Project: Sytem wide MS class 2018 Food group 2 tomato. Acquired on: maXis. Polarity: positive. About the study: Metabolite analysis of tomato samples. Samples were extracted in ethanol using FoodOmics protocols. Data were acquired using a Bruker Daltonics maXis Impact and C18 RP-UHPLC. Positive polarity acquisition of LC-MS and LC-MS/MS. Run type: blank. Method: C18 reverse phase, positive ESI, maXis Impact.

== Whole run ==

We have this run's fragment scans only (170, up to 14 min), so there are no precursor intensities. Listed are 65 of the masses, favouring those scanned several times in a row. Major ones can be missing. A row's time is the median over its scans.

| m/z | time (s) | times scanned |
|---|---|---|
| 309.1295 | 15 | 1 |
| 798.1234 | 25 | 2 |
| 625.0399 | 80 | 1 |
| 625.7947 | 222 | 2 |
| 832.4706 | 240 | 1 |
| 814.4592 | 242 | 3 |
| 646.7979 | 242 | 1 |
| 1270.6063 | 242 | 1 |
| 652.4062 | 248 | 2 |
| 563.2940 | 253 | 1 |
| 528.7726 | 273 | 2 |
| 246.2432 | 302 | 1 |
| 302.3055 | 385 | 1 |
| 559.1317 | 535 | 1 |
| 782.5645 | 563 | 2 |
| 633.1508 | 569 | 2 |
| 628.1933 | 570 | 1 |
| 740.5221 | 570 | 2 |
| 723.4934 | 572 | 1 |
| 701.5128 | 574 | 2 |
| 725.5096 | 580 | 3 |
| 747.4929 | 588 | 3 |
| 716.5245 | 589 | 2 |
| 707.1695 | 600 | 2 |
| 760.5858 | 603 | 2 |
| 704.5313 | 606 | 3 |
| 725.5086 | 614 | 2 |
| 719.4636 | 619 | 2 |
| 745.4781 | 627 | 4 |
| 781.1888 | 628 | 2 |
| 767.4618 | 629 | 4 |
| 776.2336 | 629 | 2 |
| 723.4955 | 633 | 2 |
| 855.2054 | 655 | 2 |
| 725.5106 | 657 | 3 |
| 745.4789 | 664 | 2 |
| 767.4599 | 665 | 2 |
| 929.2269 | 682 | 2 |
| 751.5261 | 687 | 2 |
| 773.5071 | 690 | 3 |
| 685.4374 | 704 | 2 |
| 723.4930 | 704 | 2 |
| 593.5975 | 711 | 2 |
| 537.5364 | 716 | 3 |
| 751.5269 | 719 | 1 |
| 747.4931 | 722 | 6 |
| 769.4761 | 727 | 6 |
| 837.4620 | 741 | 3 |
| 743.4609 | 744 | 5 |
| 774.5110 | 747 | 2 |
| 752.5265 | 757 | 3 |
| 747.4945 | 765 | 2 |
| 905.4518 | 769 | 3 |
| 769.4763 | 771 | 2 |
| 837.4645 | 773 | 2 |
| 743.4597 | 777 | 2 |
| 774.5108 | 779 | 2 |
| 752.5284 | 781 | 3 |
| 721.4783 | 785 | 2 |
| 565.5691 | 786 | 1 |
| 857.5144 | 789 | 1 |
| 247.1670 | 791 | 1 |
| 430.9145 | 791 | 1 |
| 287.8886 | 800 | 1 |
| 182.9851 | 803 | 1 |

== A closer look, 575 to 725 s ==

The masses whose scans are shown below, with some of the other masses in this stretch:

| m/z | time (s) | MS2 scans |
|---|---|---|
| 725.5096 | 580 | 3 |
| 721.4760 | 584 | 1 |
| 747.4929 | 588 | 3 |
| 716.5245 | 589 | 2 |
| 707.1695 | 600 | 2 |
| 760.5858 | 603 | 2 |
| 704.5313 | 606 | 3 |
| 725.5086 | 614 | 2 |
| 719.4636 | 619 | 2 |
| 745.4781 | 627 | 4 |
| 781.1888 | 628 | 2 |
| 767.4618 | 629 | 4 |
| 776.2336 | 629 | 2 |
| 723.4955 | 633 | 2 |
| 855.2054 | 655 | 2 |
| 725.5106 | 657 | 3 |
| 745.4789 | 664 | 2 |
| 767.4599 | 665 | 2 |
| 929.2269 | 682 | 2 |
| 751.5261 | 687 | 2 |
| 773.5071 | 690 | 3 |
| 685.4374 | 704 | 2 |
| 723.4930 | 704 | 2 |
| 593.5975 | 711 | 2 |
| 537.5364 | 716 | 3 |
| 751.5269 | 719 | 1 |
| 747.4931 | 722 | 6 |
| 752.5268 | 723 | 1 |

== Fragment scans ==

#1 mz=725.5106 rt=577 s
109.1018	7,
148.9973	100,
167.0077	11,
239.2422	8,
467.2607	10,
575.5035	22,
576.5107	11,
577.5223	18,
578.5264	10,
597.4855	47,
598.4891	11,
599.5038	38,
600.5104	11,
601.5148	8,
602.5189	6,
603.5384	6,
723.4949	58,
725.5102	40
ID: Likely formula C39H75O8P ([M+Na]+, ion C39H75NaO8P+). Class: Glycerophospholipids.
Peak assignments: 725.5102: precursor; 601.5148: C37H70NaO4+; 599.5038: C37H68NaO4+; 577.5223: C37H69O4+; 167.0077: C2H9NaO5P+; 148.9973: C2H7NaO4P+; 109.1018: C8H13+

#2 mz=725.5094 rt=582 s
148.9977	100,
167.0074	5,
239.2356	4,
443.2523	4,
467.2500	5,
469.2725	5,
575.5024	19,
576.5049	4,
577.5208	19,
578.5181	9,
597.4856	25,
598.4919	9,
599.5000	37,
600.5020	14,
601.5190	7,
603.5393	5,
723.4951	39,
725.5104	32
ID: Likely formula C39H75O8P ([M+Na]+, ion C39H75NaO8P+). Class: Glycerophospholipids.
Peak assignments: 725.5104: precursor; 601.5190: C37H70NaO4+; 599.5000: C37H68NaO4+; 469.2725: C23H43NaO6P+; 443.2523: C21H41NaO6P+; 167.0074: C2H9NaO5P+; 148.9977: C2H7NaO4P+

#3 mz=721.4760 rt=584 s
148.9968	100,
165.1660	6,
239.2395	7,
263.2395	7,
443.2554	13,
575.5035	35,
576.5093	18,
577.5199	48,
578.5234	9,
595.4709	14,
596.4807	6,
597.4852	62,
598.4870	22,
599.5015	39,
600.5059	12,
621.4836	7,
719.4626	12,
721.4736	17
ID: Tentative composition C39H71NaO8P+.
Peak assignments: 721.4736: precursor; 599.5015: C37H68NaO4+; 597.4852: C37H66NaO4+; 148.9968: C2H7NaO4P+
Chance of each structure for C39H71O8P [M+Na]+: CCC=CCC=CCC=CCCCCCCCC(=O)OC(COC(=O)CCCCCCCCCCCCCCC)COP(=O)(O)OCC 25%; CCCC=CCC=CCCCCCCCC(=O)OC(COC(=O)CCCCCCCC=CCCCCCCCC)COP(=O)(O)OCC 10%; CCCCC=CCCCCCCCC(=O)OCC(COP(=O)(O)OCC)OC(=O)CCCCCCCCCC=CCC=CCCCCC 8%; CCCC=CCCCCCCCC(=O)OCC(COP(=O)(O)OCC)OC(=O)CCCCCCCCCC=CCC=CCCCCCC 3%; not listed 54%

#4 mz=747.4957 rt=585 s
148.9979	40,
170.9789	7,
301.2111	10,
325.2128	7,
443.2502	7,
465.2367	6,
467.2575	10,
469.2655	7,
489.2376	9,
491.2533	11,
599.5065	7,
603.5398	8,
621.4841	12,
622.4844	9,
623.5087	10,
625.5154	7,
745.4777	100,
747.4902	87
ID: Ion formula C41H73NaO8P+; adduct and structure open.

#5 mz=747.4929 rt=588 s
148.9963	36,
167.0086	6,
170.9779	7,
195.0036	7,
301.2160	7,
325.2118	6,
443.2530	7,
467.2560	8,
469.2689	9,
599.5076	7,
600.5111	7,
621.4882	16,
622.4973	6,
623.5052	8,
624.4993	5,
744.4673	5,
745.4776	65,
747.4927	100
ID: Ion formula C41H73NaO8P+; adduct and structure open.

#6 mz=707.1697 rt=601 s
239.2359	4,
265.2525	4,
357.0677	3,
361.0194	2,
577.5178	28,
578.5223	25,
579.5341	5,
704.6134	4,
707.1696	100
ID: Likely siloxane background ion. A better scan would help confirm this.

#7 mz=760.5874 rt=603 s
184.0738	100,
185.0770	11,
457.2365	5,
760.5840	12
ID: Likely formula C42H82NO8P ([M+H]+, ion C42H83NO8P+). Class: Glycerophospholipids.
Peak assignments: 760.5840: precursor; 184.0738: C5H15NO4P+

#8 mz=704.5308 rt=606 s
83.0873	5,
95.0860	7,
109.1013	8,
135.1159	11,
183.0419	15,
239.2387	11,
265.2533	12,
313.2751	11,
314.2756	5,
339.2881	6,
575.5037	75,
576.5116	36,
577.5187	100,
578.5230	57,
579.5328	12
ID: By mass alone: 109.1013 C8H13+, 95.0860 C7H11+.

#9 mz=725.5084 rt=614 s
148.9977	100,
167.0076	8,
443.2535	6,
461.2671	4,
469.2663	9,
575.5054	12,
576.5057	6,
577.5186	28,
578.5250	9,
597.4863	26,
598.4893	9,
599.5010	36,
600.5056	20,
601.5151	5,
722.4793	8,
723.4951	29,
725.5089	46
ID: Likely formula C39H75O8P ([M+Na]+, ion C39H75NaO8P+). Class: Glycerophospholipids.
Peak assignments: 725.5089: precursor; 601.5151: C37H70NaO4+; 599.5010: C37H68NaO4+; 167.0076: C2H9NaO5P+; 148.9977: C2H7NaO4P+

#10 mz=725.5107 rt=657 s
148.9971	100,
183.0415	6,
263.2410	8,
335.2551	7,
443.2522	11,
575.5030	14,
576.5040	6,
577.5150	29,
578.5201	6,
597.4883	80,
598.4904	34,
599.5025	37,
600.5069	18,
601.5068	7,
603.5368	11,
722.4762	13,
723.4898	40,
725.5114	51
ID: Likely formula C39H75O8P ([M+Na]+, ion C39H75NaO8P+). Class: Glycerophospholipids.
Peak assignments: 725.5114: precursor; 603.5368: C37H72NaO4+; 599.5025: C37H68NaO4+; 443.2522: C21H41NaO6P+; 335.2551: C19H36NaO3+; 148.9971: C2H7NaO4P+

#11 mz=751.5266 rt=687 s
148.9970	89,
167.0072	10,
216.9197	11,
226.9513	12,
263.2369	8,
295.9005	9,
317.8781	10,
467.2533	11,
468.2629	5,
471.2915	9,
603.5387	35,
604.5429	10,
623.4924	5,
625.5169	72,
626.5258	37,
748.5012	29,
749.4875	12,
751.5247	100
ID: Likely formula C41H77O8P ([M+Na]+, ion C41H77NaO8P+). Class: Glycerophospholipids.
Peak assignments: 751.5247: precursor; 626.5258: C39H71NaO4+•; 603.5387: C39H71O4+; 467.2533: C23H41NaO6P+; 263.2369: C18H31O+; 167.0072: C2H9NaO5P+; 148.9970: C2H7NaO4P+

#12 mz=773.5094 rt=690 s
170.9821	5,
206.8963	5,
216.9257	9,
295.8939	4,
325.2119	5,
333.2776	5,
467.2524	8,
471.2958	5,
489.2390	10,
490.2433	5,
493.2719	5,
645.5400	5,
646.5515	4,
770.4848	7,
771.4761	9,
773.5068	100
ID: Elutes with scan 11, and the two masses fit one molecule, C41H77O8P, as [M+Na]+ there and [M+2Na-H]+ here. From this scan alone: A weak lead: PA 40:5, C43H75O8P, [M+Na]+.

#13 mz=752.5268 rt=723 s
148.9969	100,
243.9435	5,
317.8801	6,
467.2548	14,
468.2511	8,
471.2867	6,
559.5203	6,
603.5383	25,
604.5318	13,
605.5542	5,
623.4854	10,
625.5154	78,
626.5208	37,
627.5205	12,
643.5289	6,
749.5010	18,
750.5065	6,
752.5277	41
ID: [M+Na]+ of C41H77O8P; a weak lead is CCCCCCC=CCC=CCCCCCCCCCC(=O)OC(COC(=O)CCCCCCCCCCCCCC)COP(=O)(O)OCC or something close to it. What was isolated is the M+1 isotope of that ion.

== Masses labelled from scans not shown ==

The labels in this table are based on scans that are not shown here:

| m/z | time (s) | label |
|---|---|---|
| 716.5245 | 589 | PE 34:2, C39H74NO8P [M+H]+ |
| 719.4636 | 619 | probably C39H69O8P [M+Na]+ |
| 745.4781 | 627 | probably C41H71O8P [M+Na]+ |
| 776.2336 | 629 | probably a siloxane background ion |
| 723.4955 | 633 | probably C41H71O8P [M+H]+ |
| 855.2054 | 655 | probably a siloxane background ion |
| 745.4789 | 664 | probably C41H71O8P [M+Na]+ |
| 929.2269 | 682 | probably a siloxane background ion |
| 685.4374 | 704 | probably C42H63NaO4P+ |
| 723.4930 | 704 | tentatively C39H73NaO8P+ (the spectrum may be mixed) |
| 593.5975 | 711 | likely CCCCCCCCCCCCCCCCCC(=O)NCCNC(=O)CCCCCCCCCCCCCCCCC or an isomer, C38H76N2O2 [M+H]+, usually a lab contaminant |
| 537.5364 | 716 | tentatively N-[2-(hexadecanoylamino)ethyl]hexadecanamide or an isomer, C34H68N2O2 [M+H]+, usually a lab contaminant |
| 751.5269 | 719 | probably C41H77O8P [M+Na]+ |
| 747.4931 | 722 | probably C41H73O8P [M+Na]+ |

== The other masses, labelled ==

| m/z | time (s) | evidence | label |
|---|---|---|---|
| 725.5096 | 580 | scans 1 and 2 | probably C39H75O8P [M+Na]+ |
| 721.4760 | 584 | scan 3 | tentatively C39H71NaO8P+ |
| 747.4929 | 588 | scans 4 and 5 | probably C41H73NaO8P+ |
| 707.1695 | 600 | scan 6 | probably a siloxane background ion |
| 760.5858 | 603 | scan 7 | probably C42H82NO8P [M+H]+ |
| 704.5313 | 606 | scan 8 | not assigned |
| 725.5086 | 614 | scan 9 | probably C39H75O8P [M+Na]+ |
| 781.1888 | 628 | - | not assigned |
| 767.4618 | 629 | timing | probably [M+2Na-H]+ of the molecule that gives 723.4955 (C41H71O8P) |
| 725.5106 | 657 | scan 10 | probably C39H75O8P [M+Na]+ |
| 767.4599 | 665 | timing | probably [M+2Na-H]+ of the molecule that gives 745.4789 (C41H71O8P) |
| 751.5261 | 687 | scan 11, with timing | probably C41H77O8P [M+Na]+, though it may just be [M+H]+ of the molecule that gives 773.5071 (tentatively PA 40:5) |
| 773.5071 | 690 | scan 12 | tentatively PA 40:5, C43H75O8P [M+Na]+ |
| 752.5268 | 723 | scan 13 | perhaps an isotope peak of C41H77NaO8P+ |

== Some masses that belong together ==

- At 633 s, 2 masses probably come from one molecule, C41H71O8P: 723.4955 [M+H]+ and 767.4618 [M+2Na-H]+.
- At 664 s, 2 masses probably come from one molecule, C41H71O8P: 745.4789 [M+Na]+ and 767.4599 [M+2Na-H]+.